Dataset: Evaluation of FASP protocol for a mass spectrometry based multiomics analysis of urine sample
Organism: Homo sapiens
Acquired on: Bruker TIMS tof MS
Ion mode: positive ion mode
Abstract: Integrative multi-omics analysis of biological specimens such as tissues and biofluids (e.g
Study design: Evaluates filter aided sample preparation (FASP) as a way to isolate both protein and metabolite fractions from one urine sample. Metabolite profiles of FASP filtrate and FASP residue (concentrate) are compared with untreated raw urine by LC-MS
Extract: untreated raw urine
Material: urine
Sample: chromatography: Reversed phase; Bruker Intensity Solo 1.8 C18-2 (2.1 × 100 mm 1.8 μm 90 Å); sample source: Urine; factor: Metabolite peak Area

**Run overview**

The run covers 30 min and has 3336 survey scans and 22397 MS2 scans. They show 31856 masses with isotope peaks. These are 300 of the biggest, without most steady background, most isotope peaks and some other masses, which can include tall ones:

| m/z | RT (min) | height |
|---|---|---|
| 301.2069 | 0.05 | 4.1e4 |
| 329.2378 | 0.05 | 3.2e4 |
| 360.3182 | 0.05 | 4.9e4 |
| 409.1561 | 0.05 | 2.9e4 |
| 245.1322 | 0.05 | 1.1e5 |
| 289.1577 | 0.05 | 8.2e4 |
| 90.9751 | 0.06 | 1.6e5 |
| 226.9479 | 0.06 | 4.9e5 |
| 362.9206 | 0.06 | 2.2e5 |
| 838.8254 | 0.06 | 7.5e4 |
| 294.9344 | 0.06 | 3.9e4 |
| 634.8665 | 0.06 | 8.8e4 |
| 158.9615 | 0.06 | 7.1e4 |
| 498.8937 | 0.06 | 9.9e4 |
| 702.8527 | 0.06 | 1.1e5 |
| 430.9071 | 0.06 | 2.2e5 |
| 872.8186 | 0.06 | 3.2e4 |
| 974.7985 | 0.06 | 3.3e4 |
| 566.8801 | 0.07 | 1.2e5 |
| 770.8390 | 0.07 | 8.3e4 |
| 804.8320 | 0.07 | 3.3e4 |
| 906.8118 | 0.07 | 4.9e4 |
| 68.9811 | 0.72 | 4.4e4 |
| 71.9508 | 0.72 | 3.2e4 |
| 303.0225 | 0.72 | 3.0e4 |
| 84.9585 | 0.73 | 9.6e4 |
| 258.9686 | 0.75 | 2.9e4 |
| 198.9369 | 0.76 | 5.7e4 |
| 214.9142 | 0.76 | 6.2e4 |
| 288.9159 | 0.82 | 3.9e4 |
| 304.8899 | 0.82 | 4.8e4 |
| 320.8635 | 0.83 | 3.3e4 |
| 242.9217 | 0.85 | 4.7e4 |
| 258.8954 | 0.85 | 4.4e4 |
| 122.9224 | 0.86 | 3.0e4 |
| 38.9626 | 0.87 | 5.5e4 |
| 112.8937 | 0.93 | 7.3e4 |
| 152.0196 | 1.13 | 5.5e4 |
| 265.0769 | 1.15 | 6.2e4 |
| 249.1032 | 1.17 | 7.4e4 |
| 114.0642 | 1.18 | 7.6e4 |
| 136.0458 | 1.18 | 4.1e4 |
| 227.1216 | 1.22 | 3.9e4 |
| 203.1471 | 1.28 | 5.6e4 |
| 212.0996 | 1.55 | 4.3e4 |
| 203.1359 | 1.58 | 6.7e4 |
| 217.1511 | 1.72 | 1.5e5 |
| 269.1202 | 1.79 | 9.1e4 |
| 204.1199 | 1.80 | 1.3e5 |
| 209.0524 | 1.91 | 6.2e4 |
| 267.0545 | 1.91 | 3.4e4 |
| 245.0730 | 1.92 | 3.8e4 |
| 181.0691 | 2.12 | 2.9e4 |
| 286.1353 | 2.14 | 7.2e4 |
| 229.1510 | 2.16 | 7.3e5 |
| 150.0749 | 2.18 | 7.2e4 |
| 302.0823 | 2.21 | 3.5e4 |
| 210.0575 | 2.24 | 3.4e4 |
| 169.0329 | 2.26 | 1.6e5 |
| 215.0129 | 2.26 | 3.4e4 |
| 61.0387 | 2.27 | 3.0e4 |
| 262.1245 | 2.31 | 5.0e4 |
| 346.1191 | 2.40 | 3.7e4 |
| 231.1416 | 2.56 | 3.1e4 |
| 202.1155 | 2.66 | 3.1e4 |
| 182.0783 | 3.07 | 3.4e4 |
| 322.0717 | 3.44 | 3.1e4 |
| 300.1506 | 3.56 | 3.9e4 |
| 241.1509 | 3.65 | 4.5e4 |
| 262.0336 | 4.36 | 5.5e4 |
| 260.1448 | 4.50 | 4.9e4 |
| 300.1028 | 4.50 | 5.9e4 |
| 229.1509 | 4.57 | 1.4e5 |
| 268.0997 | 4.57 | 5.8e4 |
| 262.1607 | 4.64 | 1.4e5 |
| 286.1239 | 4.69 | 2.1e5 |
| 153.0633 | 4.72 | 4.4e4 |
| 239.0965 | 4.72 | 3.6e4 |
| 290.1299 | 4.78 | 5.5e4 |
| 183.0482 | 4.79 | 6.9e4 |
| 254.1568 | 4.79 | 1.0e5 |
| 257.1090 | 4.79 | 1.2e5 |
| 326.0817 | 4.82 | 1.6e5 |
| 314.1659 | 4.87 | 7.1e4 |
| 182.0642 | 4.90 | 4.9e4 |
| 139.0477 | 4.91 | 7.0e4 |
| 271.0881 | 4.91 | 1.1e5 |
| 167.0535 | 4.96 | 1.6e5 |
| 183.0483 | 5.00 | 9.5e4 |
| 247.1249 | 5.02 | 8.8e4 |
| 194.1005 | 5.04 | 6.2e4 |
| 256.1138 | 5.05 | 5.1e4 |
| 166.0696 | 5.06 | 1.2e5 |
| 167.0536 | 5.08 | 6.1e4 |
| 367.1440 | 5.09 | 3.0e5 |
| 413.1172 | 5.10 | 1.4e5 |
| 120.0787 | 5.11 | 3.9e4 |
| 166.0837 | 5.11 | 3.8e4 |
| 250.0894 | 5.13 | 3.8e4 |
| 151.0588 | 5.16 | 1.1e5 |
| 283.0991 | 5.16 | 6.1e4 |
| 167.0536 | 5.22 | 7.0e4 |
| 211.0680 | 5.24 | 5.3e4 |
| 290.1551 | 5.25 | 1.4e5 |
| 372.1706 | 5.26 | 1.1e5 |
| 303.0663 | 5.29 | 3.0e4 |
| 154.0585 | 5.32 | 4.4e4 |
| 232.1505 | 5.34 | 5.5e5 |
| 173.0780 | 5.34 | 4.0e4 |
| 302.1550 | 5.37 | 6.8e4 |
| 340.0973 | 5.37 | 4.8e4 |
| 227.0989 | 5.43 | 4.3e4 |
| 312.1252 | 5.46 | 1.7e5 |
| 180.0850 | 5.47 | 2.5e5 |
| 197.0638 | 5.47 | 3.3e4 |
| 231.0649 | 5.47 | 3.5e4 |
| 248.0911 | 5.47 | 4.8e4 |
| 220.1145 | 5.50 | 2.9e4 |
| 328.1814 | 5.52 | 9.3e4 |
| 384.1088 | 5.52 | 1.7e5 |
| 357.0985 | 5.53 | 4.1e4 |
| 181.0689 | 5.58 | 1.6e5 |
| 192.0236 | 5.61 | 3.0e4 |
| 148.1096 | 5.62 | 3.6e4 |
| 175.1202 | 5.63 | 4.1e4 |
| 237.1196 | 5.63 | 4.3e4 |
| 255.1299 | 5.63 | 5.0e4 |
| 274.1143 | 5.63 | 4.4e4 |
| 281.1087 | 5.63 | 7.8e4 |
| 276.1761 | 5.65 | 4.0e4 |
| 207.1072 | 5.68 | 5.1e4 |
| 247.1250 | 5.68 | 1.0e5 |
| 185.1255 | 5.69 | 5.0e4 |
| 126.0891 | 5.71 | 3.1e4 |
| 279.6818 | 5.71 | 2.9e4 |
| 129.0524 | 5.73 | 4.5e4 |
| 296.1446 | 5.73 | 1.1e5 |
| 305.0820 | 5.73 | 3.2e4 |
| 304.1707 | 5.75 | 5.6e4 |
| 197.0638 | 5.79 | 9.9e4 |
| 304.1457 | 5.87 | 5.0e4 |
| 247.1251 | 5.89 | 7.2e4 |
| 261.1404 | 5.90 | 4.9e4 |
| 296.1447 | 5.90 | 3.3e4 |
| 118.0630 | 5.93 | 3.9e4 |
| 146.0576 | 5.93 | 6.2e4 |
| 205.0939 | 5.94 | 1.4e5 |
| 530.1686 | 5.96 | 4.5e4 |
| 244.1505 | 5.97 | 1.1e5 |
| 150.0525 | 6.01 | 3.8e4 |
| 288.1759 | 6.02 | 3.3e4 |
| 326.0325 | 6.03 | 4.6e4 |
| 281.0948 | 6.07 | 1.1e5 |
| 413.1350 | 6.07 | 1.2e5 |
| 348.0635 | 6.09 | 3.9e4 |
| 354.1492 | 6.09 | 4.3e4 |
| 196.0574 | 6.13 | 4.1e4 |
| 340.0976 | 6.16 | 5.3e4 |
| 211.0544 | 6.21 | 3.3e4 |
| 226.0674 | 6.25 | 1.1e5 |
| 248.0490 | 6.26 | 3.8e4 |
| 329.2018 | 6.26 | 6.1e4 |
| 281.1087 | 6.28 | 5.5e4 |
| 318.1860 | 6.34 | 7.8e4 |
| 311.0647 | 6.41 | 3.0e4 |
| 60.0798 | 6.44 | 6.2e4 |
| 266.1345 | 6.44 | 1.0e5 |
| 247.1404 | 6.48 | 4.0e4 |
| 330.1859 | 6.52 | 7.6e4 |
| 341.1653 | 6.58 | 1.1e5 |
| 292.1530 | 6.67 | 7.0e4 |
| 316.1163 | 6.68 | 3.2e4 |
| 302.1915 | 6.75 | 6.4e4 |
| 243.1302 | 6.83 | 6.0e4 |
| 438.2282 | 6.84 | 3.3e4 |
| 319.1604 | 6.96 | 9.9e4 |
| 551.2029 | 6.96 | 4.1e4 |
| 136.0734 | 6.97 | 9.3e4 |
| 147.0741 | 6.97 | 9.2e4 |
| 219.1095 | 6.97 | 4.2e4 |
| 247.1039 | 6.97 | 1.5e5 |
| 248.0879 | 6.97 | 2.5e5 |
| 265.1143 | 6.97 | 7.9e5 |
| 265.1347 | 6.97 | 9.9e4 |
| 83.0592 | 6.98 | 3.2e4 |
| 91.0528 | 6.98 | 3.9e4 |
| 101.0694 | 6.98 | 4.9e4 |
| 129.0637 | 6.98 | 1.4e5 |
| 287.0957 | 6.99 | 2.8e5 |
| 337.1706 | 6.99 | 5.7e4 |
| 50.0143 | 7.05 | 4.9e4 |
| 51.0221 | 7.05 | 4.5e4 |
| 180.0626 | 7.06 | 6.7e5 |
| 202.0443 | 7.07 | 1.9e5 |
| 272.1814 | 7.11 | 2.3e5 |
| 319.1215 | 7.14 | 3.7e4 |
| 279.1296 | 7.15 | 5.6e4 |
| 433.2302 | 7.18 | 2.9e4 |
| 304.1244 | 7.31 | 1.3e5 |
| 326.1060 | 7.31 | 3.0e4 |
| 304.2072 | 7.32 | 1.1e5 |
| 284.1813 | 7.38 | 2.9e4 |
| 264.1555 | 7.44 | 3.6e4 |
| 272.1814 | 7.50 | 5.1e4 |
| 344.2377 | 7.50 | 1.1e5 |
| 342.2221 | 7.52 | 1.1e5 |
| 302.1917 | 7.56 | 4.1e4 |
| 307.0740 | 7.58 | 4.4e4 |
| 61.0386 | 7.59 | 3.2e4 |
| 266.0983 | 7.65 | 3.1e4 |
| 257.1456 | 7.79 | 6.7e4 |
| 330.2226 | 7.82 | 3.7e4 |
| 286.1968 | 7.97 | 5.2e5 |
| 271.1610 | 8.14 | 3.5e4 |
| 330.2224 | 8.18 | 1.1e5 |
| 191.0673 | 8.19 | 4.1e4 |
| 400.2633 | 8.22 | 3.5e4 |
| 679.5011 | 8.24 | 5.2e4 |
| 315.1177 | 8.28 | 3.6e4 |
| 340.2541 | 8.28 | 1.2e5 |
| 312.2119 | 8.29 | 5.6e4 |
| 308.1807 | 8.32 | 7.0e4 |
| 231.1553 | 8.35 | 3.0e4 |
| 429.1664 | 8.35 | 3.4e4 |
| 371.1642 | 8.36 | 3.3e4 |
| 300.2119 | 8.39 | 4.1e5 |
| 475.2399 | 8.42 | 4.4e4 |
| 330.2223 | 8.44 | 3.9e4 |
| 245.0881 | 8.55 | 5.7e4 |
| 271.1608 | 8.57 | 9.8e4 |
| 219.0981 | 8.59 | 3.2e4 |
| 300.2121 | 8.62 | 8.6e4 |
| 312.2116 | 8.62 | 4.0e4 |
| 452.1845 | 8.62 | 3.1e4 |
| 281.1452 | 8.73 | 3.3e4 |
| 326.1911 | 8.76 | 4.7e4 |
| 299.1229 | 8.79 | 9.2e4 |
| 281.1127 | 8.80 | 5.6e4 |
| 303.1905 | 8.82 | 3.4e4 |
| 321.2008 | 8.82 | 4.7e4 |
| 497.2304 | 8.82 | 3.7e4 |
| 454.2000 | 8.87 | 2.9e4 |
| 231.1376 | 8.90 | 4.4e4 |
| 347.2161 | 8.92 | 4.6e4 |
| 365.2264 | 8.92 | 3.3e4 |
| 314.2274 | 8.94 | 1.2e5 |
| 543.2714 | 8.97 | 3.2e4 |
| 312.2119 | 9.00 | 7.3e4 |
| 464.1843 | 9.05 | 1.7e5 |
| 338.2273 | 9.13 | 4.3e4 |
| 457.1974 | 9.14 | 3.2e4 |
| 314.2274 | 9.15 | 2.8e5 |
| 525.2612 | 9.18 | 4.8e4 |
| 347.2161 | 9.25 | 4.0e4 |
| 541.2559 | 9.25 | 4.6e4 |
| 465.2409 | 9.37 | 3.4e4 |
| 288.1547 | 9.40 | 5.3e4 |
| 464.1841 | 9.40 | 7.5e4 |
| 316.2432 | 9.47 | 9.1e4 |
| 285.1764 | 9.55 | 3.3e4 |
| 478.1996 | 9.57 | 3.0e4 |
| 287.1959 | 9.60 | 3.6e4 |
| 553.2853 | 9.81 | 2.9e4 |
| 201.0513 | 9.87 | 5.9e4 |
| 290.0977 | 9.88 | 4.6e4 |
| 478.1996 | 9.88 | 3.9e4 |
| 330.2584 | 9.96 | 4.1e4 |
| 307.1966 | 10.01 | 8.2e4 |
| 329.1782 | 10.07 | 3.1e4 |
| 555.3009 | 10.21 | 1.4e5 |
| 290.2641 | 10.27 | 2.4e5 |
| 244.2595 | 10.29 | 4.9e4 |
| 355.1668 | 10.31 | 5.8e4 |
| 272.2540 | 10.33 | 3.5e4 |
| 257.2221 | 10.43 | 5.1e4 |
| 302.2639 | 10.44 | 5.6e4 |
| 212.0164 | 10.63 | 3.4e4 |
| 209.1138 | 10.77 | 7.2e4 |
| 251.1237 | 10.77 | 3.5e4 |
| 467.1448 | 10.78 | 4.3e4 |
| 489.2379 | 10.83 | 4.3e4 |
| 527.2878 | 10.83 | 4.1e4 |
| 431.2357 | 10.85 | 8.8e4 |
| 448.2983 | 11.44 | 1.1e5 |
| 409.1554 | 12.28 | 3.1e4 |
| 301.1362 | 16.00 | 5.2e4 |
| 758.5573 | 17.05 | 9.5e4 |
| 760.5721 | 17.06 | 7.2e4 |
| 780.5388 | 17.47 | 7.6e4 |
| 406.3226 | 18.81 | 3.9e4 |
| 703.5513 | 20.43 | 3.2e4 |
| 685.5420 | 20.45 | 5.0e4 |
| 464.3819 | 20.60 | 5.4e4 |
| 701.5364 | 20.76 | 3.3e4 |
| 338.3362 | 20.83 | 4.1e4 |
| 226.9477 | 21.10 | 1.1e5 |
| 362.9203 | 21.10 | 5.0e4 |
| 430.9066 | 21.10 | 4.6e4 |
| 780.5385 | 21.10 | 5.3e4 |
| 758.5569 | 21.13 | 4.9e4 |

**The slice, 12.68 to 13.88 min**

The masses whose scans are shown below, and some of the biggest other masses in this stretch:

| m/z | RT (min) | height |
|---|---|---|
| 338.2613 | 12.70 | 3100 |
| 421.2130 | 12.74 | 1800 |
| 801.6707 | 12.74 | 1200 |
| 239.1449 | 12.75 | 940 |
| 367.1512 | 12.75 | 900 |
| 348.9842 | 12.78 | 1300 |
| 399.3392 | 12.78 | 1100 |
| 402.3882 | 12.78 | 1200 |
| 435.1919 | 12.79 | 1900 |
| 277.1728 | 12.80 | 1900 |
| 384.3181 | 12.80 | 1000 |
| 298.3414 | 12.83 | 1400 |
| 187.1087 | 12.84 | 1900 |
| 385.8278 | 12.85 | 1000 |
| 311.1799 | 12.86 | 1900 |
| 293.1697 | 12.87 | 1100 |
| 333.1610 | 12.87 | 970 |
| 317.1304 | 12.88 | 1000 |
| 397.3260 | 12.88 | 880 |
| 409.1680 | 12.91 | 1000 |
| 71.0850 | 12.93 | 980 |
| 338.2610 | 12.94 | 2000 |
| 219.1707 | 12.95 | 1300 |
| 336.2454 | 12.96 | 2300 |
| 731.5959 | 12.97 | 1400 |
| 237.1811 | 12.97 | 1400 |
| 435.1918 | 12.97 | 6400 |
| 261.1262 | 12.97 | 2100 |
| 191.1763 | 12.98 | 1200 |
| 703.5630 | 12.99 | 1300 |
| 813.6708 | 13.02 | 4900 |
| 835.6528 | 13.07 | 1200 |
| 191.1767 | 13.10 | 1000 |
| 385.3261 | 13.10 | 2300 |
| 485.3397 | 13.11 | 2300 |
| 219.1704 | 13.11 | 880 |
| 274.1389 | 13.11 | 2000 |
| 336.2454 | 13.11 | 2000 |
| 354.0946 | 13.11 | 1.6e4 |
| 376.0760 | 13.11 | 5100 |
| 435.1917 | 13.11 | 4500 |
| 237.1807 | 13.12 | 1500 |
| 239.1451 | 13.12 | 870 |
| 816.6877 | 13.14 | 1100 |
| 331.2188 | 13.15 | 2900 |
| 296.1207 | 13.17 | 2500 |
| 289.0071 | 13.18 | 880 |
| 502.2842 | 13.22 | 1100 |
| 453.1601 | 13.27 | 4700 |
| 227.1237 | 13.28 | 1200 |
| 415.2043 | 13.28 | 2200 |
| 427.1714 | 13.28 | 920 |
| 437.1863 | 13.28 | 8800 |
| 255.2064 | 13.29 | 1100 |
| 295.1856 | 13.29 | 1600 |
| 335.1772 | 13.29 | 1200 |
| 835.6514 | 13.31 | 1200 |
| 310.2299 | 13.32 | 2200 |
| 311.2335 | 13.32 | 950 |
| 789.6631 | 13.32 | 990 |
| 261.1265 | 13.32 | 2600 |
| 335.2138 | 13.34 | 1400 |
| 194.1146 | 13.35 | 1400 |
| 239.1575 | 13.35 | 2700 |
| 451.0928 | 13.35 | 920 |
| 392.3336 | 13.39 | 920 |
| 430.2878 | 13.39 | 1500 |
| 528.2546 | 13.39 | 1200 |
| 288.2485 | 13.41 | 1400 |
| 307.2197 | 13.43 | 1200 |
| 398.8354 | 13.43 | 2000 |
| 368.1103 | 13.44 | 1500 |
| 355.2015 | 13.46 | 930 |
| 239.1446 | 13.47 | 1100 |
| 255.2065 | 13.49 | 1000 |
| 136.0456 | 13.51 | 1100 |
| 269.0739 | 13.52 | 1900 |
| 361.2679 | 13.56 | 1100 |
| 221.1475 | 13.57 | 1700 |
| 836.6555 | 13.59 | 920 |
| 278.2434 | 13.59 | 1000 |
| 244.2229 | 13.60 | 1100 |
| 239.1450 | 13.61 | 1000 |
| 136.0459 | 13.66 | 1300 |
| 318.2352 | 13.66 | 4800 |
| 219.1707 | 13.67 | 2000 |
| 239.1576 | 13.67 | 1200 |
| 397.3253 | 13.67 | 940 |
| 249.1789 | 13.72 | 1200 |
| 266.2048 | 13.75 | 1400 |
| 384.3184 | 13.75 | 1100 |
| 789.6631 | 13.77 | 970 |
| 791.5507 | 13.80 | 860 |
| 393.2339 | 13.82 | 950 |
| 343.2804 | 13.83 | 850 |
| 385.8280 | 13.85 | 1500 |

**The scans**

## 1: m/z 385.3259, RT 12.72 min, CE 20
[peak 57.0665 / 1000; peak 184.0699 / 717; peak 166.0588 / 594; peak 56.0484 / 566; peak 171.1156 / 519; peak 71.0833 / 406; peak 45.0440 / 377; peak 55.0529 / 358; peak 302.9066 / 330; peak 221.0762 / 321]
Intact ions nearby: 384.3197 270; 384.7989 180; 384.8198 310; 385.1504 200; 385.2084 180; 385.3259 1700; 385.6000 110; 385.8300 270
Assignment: Low-mass fragments fit 71.0833 C5H11+, 56.0484 C3H6N+, 55.0529 C4H7+. No confident formula. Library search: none. The spectrum may be mixed.

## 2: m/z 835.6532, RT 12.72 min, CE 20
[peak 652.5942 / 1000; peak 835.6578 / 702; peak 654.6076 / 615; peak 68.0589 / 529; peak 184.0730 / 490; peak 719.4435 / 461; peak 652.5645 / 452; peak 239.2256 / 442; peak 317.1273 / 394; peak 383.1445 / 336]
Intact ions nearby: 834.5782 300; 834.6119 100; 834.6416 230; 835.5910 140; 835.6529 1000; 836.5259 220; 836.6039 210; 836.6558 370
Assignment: A weak lead: SM 42:2;O2, C47H93N2O6P, [M+Na]+. Another ion of the same compound would help confirm this. Estimated probability 0.69.

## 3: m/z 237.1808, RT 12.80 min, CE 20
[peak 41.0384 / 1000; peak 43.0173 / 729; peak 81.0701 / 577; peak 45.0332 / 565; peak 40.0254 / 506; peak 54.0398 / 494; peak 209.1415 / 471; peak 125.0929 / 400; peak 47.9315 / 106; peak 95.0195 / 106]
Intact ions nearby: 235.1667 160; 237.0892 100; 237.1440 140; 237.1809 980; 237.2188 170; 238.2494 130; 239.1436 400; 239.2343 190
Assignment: The ion is C15H25O2+. This scan alone may not settle the call. Estimated probability 0.91.
Annotated peaks: 41.0384 C3H5+ loss of C12H20O2; 43.0173 C2H3O+ loss of C13H22O; 45.0332 C2H5O+ loss of C13H20O; 81.0701 C6H9+ loss of C9H16O2
Chance of each structure for C15H24O2 [M+H]+: Epilubimin, C=C(C)C1CCC2(C1)C(C)CC(O)CC2C=O, p=29%; CC1CCC23CC1C(C)(OC=O)C2CCC3C, p=4%; CC1=CCCC2(C)C(OC=O)C(C)CCC12C, p=3%; none of these, p=64%

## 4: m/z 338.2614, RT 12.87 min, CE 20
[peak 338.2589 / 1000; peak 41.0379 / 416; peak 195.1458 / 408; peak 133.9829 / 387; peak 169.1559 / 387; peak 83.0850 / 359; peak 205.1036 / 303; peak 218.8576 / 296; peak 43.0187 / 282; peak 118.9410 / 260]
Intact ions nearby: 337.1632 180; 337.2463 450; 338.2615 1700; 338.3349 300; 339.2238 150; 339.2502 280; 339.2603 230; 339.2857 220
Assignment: Low-mass fragments fit 83.0850 C6H11+, 43.0187 C2H3O+, 41.0379 C3H5+. No confident formula. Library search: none.

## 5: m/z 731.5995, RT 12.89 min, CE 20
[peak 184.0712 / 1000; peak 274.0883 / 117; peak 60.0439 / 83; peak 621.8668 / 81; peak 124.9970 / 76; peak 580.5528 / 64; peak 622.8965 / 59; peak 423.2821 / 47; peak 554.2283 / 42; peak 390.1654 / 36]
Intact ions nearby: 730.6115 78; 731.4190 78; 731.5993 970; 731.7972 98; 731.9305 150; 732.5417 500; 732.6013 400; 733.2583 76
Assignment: Lipid: SM 36:1;O2 (C41H83N2O6P, [M+H]+).
Annotated peaks: 60.0439 C2H6NO+; 124.9970 C4HN2O3+; 184.0712 C5H15NO4P+; 423.2821 C21H44O6P+

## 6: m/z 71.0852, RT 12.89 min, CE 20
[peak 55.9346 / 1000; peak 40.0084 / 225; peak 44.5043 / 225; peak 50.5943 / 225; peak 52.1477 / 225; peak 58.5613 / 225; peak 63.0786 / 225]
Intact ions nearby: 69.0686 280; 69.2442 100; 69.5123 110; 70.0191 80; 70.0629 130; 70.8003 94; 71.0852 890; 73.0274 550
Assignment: Ion formula probably C5H11+. Much of the strong signal is not assigned to this ion.

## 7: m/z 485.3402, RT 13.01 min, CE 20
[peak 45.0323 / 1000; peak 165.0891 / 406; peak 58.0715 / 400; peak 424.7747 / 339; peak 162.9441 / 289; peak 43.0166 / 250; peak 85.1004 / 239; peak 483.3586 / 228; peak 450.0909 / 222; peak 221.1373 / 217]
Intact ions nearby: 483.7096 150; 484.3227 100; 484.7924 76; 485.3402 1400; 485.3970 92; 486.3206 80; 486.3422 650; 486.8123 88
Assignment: Ion formula probably C27H49O7+. This scan alone may not settle the call. Estimated probability 0.76.
Annotated peaks: 43.0166 C2H3O+; 45.0323 C2H5O+; 85.1004 C6H13+; 165.0891 C10H13O2+

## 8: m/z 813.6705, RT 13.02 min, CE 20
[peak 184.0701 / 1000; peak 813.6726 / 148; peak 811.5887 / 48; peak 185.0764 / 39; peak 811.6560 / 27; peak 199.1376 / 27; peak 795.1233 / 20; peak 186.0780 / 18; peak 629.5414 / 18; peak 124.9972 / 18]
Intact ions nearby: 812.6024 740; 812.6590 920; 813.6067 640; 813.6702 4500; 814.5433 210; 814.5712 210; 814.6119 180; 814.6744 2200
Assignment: The ion is C47H94N2O6P+.

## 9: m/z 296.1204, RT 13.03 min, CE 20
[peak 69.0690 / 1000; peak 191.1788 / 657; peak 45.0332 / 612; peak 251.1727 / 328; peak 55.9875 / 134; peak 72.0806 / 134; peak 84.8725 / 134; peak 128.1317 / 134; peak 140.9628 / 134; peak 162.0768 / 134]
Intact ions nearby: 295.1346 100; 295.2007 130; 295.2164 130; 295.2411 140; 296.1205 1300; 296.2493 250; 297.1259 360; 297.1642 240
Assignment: Low-mass fragments fit 72.0806 C4H10N+, 69.0690 C5H9+, 45.0332 C2H5O+. No confident formula. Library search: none.

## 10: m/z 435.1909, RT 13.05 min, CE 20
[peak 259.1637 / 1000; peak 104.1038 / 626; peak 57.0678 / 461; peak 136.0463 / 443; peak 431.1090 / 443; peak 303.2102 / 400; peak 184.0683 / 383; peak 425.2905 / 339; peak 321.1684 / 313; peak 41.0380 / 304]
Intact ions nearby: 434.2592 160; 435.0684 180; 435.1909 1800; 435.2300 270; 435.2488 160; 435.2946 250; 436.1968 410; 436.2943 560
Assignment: Ion formula probably C21H32NaO8+. This scan alone may not settle the call.

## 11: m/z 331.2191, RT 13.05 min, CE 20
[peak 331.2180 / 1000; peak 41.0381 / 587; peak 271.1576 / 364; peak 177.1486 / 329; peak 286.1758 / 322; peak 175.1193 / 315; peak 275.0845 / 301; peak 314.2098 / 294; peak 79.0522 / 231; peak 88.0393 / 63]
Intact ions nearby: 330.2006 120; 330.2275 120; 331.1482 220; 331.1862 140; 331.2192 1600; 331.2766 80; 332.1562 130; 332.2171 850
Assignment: Low-mass fragments fit 88.0393 C3H6NO2+, 41.0381 C3H5+. No confident formula. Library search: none.

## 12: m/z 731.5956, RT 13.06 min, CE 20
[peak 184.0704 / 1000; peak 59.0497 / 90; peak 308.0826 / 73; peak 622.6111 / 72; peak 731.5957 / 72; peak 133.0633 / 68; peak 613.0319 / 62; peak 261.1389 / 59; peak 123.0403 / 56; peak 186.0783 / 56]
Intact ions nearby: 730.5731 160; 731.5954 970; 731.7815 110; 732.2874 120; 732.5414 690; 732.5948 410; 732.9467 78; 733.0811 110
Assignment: Ion formula probably C41H84N2O6P+. Estimated probability 0.56.
Annotated peaks: 59.0497 C3H7O+; 133.0633 C9H9O+; 184.0704 C5H15NO4P+; 622.6111 C40H80NO3+ loss of CH4NO3P; 731.5957 precursor

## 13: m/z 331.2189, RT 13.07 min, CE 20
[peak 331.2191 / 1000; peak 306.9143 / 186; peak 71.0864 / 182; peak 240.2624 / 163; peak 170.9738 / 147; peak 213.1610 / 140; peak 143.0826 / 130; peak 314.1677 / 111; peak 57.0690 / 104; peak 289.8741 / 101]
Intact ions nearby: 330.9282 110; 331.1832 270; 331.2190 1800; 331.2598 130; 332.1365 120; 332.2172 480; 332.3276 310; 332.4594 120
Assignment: Low-mass fragments fit 71.0864 C5H11+, 57.0690 C4H9+. No confident formula. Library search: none.

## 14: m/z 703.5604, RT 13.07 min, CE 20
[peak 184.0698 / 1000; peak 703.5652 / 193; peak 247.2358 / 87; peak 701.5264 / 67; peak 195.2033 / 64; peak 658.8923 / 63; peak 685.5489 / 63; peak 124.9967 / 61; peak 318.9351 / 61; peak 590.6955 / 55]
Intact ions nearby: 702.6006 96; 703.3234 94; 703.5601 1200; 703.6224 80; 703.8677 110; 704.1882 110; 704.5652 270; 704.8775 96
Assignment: Ion formula probably C39H78N2O6P+. What was isolated is the M+2 isotope of that ion.

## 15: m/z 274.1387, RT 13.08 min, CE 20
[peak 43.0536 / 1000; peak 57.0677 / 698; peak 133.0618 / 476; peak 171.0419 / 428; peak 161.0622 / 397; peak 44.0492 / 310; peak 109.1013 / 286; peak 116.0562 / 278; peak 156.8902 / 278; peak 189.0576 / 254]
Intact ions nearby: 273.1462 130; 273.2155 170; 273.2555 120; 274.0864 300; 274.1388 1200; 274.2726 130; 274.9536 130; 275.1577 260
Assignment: The ion is C16H20NO3+. Possibly formed in the source. Estimated probability 0.93.
Annotated peaks: 43.0536 C3H7+; 44.0492 C2H6N+; 57.0677 C4H9+; 109.1013 C8H13+ loss of C8H7NO3; 171.0419 C11H7O2+ loss of C5H13NO

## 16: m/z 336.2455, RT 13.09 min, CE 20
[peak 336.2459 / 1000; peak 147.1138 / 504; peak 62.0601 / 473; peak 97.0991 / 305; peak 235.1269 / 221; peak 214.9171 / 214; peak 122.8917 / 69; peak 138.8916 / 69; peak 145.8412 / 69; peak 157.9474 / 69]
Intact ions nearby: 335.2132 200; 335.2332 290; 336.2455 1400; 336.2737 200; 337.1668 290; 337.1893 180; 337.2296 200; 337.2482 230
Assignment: Low-mass fragments fit 97.0991 C7H13+, 62.0601 C2H8NO+. Formula candidates: C15H34N3O5+, score 0.14. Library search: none.

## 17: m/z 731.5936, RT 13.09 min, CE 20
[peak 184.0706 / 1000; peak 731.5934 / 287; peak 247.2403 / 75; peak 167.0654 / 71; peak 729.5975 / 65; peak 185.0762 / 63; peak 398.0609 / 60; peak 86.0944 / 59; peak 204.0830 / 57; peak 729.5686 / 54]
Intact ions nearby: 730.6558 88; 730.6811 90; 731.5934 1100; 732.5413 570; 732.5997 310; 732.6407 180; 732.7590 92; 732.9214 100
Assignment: Ion formula probably C41H84N2O6P+. Estimated probability 0.88. Class: Sphingolipids. This scan alone may not settle the call.
Annotated peaks: 86.0944 C5H12N+; 184.0706 C5H15NO4P+; 247.2403 C18H31+

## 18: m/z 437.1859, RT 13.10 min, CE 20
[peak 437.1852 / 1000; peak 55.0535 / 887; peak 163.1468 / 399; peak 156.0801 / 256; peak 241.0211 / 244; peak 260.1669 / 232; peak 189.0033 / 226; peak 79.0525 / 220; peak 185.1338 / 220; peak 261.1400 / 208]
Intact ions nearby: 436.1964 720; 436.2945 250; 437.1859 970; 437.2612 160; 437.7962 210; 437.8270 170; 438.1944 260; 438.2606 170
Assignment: Low-mass fragments fit 55.0535 C4H7+. No confident formula. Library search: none.

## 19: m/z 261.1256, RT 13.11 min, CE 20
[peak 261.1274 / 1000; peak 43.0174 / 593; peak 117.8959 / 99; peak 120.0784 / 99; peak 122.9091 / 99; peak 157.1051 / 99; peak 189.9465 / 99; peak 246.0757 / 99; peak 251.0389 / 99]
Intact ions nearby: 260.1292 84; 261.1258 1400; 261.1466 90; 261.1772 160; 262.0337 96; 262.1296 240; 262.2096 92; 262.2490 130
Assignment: Low-mass fragments fit 43.0174 C2H3O+. Formula candidates: C11H21N2O3S+, score 0.18. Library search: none.

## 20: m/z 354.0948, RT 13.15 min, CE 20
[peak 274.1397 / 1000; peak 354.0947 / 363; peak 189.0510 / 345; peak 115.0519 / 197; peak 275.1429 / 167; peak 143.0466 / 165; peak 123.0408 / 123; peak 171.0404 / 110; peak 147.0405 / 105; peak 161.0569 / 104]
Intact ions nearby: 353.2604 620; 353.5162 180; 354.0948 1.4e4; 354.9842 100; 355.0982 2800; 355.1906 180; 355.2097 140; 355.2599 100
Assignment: C16H20NO6S+; most likely C16H19NO6S as [M+H]+. No structure assigned. Estimated probability 0.92.
Annotated peaks: 115.0519 C9H7+; 143.0466 C10H7O+; 274.1397 C16H20NO3+ loss of SO3; 354.0947 precursor
Chance of each structure for C16H19NO6S [M+H]+: O=C(C=CC=Cc1ccc(O)c(OS(=O)(=O)O)c1)N1CCCCC1 (in silico), p=7%; O=C(C=CC=Cc1ccc(OS(=O)(=O)O)c(O)c1)N1CCCCC1 (in silico), p=4%; none of these, p=89%

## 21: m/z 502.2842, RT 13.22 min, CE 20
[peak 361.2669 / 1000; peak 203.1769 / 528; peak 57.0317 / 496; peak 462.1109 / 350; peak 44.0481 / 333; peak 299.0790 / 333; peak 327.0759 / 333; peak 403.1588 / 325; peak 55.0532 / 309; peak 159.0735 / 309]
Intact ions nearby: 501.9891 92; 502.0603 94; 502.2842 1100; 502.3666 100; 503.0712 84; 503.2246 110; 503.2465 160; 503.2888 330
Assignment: Ion formula probably C22H40N5O8+. This spectrum alone may not be enough to confirm it. Estimated probability 0.57.
Annotated peaks: 44.0481 C2H6N+; 55.0532 C4H7+; 203.1769 C15H23+; 361.2669 C18H37N2O5+ loss of C4H3N3O3

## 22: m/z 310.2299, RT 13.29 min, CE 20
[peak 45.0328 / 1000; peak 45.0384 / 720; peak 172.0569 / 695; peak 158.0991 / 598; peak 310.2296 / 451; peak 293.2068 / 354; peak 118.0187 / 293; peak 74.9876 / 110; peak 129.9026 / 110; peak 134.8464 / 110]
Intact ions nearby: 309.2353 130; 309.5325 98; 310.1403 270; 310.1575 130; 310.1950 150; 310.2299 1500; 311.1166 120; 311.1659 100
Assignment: Ion formula probably C16H33NNaO3+. Another ion of the same compound would help confirm this. Much of the strong signal is not assigned to this ion.

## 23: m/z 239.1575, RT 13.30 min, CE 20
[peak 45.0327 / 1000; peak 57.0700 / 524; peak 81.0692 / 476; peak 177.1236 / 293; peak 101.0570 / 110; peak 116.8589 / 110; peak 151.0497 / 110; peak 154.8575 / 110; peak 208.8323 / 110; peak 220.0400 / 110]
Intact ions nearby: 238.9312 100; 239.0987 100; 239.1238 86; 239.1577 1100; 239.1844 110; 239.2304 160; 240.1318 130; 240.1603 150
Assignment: Low-mass fragments fit 57.0700 C4H9+, 45.0327 C2H5O+. No confident formula. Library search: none.

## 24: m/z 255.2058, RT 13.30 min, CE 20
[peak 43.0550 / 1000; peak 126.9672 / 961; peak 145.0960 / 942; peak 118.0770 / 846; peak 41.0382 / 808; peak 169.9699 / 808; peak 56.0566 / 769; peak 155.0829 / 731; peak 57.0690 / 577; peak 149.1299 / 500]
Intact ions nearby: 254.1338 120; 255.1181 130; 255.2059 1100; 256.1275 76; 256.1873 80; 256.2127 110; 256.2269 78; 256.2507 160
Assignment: Low-mass fragments fit 57.0690 C4H9+, 43.0550 C3H7+, 41.0382 C3H5+. No confident formula. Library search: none.

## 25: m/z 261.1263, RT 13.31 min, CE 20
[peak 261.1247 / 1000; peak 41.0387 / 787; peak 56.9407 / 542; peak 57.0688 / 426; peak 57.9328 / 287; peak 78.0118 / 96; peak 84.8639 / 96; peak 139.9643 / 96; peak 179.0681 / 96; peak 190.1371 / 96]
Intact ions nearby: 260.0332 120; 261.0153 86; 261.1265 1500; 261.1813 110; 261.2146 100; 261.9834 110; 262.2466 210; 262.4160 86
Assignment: Low-mass fragments fit 57.0688 C4H9+, 41.0387 C3H5+. No confident formula. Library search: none.

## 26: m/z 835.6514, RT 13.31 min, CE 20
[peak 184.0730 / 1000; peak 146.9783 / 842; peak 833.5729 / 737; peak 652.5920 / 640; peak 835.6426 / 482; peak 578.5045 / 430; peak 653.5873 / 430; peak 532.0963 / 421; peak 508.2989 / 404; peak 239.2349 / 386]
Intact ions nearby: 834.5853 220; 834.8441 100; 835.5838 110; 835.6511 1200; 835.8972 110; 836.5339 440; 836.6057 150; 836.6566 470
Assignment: Ion formula probably C47H93N2NaO6P+. Another ion of the same compound would help confirm this. Estimated probability 0.64.
Annotated peaks: 239.2349 C16H31O+

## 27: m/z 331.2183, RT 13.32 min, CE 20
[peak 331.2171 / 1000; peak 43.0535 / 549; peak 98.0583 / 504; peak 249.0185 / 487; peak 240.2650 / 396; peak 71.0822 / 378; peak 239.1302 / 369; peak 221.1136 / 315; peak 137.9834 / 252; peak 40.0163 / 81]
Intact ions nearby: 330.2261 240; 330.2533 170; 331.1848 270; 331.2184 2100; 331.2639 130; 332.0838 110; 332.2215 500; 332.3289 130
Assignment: Low-mass fragments fit 43.0535 C3H7+, 40.0163 C2H2N+. No confident formula. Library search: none.

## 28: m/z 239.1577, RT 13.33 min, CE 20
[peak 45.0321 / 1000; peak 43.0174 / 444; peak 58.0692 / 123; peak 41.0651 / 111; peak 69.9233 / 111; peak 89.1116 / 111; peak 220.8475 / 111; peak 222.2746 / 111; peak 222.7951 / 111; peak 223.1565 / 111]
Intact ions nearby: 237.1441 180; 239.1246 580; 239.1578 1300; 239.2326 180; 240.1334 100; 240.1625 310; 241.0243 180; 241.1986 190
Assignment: Low-mass fragments fit 45.0321 C2H5O+. No confident formula. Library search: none.

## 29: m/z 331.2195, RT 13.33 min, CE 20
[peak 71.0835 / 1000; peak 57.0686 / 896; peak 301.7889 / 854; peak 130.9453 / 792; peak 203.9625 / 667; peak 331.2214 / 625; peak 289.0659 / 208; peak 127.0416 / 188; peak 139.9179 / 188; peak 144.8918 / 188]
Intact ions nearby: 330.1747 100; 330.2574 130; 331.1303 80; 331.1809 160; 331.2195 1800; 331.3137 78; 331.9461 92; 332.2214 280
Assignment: Low-mass fragments fit 71.0835 C5H11+, 57.0686 C4H9+. No confident formula. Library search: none.

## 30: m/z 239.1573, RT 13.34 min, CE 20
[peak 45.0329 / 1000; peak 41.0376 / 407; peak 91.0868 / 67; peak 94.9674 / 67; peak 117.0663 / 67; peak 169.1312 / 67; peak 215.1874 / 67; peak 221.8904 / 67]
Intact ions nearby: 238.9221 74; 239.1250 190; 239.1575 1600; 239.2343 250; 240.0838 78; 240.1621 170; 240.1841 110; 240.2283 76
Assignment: Low-mass fragments fit 45.0329 C2H5O+, 41.0376 C3H5+. Formula candidates: C9H23N2O5+, score 0.18. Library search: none.

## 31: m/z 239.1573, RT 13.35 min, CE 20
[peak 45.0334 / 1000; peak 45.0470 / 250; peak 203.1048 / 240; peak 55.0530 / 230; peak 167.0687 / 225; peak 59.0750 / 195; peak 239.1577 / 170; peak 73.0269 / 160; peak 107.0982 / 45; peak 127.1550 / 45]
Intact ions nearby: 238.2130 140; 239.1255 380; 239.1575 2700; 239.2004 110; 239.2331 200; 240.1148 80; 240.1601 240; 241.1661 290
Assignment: Low-mass fragments fit 55.0530 C4H7+, 45.0334 C2H5O+. No confident formula. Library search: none.

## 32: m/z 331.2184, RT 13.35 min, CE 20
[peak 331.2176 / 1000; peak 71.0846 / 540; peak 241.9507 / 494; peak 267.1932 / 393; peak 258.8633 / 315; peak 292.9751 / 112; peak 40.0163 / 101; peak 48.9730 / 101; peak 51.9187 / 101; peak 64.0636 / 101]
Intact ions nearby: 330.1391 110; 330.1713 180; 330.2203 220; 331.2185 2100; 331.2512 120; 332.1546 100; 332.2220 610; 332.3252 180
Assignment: Low-mass fragments fit 71.0846 C5H11+, 40.0163 C2H2N+. No confident formula. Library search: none.

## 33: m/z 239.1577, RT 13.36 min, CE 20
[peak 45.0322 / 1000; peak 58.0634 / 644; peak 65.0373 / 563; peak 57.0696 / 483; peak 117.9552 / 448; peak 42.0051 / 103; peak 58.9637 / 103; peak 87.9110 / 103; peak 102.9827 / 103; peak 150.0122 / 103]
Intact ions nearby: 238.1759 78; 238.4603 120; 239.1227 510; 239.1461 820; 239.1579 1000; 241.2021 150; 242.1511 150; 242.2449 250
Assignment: Low-mass fragments fit 58.0634 C3H8N+, 57.0696 C4H9+, 45.0322 C2H5O+. No confident formula. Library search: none. The spectrum may be mixed.

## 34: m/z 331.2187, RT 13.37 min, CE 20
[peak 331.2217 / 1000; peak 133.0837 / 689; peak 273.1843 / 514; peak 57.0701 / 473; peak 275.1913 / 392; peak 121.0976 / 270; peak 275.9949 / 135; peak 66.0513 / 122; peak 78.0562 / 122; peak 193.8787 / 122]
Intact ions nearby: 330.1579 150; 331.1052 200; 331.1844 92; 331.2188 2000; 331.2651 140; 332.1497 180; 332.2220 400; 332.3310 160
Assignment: Low-mass fragments fit 78.0562 C2H8NO2+, 57.0701 C4H9+. No confident formula. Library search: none.

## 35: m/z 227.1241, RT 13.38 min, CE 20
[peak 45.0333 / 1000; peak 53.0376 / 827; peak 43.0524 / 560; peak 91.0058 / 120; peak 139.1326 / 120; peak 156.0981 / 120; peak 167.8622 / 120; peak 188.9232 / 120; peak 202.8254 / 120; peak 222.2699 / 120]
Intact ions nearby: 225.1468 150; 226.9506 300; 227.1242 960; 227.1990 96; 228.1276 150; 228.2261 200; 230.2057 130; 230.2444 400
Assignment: Low-mass fragments fit 45.0333 C2H5O+, 43.0524 C3H7+. Formula candidates: C12H19O4+, score 0.16. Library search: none.

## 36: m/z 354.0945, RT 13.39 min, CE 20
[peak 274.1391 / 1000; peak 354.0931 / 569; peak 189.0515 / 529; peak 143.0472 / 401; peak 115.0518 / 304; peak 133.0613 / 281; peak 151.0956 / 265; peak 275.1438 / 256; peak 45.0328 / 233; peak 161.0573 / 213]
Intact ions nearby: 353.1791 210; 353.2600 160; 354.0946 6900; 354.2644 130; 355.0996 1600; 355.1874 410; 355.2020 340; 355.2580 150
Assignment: Losses from the precursor: SO3 to 274.1391. Low-mass fragments fit 45.0328 C2H5O+. Formula candidates: C11H20N3O8S+, score 0.13. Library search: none.

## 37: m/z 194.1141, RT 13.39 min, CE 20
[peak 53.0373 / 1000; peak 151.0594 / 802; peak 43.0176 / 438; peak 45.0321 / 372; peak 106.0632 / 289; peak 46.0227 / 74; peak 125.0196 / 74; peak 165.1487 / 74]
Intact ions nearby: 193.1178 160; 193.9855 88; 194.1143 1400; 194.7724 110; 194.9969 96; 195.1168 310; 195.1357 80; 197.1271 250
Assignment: The ion is C11H16NO2+. This scan alone may not settle the call. Estimated probability 0.95.
Annotated peaks: 43.0176 C2H3O+ loss of C9H13NO; 45.0321 C2H5O+ loss of C9H11NO; 53.0373 C4H5+ loss of C7H11NO2; 106.0632 C7H8N+ loss of C4H8O2
Chance of each structure for C11H15NO2 [M+H]+: Ethyl 4-(dimethylamino)benzoate, CCOC(=O)c1ccc(N(C)C)cc1, p=35%; methyl 4-[ethyl(methyl)amino]benzoate, CCN(C)c1ccc(C(=O)OC)cc1, p=6%; none of these, p=59%

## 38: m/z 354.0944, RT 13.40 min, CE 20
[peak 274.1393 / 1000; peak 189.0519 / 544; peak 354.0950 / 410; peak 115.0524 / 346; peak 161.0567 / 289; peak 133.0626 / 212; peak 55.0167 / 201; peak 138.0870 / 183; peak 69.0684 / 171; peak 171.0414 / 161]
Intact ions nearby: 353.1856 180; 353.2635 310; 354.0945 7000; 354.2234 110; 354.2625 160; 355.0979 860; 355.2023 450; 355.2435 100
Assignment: C16H20NO6S+; most likely C16H19NO6S as [M+H]+. No structure assigned. Estimated probability 0.89.
Annotated peaks: 55.0167 C3H3O+; 69.0684 C5H9+; 115.0524 C9H7+; 133.0626 C9H9O+; 171.0414 C11H7O2+ loss of C5H13NO4S; 189.0519 C11H9O3+ loss of C5H11NO3S; 274.1393 C16H20NO3+ loss of SO3; 354.0950 precursor

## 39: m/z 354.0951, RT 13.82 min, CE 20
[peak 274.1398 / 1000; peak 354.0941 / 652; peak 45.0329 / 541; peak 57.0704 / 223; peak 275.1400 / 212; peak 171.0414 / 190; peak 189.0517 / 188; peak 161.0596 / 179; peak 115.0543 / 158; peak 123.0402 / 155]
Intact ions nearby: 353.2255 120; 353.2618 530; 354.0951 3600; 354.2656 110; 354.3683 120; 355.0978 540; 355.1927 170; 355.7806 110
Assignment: Losses from the precursor: SO3 to 274.1398. Low-mass fragments fit 57.0704 C4H9+, 45.0329 C2H5O+. Formula candidates: C11H20N3O8S+, score 0.27. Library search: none.

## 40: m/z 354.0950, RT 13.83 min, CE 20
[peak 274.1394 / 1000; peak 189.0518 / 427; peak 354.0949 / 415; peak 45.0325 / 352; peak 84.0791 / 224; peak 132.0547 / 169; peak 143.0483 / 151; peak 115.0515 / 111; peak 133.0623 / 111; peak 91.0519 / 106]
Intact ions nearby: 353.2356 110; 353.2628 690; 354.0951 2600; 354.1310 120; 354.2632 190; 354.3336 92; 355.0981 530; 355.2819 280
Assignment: C16H20NO6S+; most likely C16H19NO6S as [M+H]+. No structure assigned. This scan alone may not settle the call. Estimated probability 0.88.
Annotated peaks: 45.0325 C2H5O+; 84.0791 C5H10N+; 91.0519 C7H7+; 133.0623 C9H9O+; 143.0483 C10H7O+; 189.0518 C11H9O3+ loss of C5H11NO3S; 274.1394 C16H20NO3+ loss of SO3; 354.0949 precursor

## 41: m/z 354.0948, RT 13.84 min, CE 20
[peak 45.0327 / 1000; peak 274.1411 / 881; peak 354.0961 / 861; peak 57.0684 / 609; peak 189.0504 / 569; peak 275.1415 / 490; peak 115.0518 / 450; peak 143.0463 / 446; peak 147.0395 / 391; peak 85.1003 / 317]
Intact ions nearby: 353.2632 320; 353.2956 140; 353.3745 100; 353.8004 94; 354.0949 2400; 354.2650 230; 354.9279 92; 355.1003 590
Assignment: C16H20NO6S+; most likely C16H19NO6S as [M+H]+. No structure assigned. This scan alone may not settle the call. Estimated probability 0.88.
Annotated peaks: 45.0327 C2H5O+; 57.0684 C4H9+; 85.1003 C6H13+; 115.0518 C9H7+; 274.1411 C16H20NO3+ loss of SO3; 354.0961 precursor

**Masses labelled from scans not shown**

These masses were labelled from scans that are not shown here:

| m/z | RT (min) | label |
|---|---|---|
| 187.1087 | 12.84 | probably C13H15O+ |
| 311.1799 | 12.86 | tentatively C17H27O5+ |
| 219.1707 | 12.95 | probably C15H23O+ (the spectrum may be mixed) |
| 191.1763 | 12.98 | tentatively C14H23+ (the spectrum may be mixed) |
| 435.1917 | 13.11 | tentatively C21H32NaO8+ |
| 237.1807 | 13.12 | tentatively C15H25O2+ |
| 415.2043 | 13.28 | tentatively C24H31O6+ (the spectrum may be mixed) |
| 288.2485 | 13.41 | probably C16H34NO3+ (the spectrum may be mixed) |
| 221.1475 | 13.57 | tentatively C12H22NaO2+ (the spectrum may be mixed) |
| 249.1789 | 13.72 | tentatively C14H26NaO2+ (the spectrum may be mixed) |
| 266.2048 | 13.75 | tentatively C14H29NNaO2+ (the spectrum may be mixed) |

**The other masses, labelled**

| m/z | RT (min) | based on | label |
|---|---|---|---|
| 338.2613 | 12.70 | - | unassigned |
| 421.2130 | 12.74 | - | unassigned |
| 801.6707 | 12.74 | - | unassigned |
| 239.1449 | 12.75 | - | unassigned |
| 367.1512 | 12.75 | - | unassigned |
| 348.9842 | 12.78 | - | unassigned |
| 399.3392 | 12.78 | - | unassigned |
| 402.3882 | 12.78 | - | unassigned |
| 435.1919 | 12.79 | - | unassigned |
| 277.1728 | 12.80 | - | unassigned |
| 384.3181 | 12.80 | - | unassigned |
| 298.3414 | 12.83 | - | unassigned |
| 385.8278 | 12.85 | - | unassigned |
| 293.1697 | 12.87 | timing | probably [M+H-H2O]+ of the molecule that gives 311.1799 (tentatively C17H26O5) |
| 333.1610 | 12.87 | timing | probably [M+Na]+ of the molecule that gives 311.1799 (tentatively C17H26O5) |
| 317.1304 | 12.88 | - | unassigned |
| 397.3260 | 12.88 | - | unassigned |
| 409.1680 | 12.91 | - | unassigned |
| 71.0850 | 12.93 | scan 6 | tentatively C5H11+ (the spectrum may be mixed) |
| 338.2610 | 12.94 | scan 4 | unassigned |
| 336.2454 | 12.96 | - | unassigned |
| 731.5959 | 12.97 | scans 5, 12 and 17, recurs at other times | SM 36:1;O2, C41H83N2O6P [M+H]+ (perhaps background, or a peak's tail) |
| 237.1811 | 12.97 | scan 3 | probably C15H25O2+ |
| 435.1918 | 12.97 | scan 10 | tentatively C21H32NaO8+ |
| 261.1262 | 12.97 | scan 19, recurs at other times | unassigned (perhaps background, or a peak's tail) |
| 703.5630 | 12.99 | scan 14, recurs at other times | perhaps an isotope peak of C39H78N2O6P+ (perhaps background, or a peak's tail) |
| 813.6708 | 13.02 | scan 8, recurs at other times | probably C47H94N2O6P+ (perhaps background, or a peak's tail) |
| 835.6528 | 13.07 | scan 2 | tentatively SM 42:2;O2, C47H93N2O6P [M+Na]+ |
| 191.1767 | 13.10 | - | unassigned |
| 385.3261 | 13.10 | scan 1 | unassigned |
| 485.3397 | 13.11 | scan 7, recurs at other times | tentatively C27H49O7+ (perhaps background, or a peak's tail) |
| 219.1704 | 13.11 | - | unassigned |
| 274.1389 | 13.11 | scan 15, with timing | C16H20NO3+, probably an in-source fragment of the molecule that gives 354.0946 (C16H19NO6S) |
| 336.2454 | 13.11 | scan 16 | unassigned |
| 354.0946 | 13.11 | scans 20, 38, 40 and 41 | probably C16H19NO6S [M+H]+ |
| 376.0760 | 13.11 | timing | probably [M+Na]+ of the molecule that gives 354.0946 (C16H19NO6S) |
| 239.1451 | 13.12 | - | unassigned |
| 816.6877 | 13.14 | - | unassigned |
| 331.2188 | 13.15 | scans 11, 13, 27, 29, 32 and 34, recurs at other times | unassigned (perhaps background, or a peak's tail) |
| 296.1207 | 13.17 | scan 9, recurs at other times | unassigned (perhaps background, or a peak's tail) |
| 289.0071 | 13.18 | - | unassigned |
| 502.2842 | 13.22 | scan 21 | tentatively C22H40N5O8+ |
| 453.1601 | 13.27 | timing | probably [M+K]+ of the molecule that gives 415.2043 (tentatively C24H30O6) |
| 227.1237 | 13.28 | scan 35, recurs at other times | unassigned (perhaps background, or a peak's tail) |
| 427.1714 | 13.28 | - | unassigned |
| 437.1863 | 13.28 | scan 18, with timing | probably [M+Na]+ of the molecule that gives 415.2043 (tentatively C24H30O6) |
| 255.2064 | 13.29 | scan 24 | unassigned |
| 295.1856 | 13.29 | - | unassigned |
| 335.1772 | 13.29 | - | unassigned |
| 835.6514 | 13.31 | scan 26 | tentatively C47H93N2NaO6P+ |
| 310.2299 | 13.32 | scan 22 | tentatively C16H33NNaO3+ (the spectrum may be mixed) |
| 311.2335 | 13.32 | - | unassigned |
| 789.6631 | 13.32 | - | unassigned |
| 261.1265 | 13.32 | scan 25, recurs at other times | unassigned (perhaps background, or a peak's tail) |
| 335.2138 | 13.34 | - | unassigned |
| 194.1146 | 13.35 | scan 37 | probably C11H16NO2+ |
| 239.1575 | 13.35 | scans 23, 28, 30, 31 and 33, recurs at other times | unassigned (perhaps background, or a peak's tail) |
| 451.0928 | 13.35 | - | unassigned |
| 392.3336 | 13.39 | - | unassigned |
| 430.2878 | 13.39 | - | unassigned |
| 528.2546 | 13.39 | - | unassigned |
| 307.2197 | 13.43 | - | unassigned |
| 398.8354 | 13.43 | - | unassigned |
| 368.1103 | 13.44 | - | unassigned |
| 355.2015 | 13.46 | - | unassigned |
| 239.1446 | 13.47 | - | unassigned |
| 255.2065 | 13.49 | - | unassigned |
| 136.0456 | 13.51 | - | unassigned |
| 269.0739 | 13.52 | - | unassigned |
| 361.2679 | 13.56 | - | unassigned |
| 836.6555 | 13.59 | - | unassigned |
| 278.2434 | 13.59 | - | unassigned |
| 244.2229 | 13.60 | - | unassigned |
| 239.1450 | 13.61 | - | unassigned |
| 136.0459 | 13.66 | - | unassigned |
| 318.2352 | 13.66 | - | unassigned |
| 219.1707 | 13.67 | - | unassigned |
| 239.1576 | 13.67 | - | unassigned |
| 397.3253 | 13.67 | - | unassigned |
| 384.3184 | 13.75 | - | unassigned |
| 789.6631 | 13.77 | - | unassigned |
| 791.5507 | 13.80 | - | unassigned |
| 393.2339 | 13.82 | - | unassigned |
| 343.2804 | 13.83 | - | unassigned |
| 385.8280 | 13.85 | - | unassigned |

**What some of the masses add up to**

- At 12.86 min, 3 masses probably come from one molecule, C17H26O5: 311.1799 [M+H]+, 333.1610 [M+Na]+ and 293.1697 [M+H-H2O]+.
- At 13.11 min, 3 masses probably come from one molecule, C16H19NO6S: 354.0946 [M+H]+, 376.0760 [M+Na]+ and 274.1389 fragment.
- At 13.28 min, 3 masses probably come from one molecule, C24H30O6: 415.2043 [M+H]+, 437.1863 [M+Na]+ and 453.1601 [M+K]+.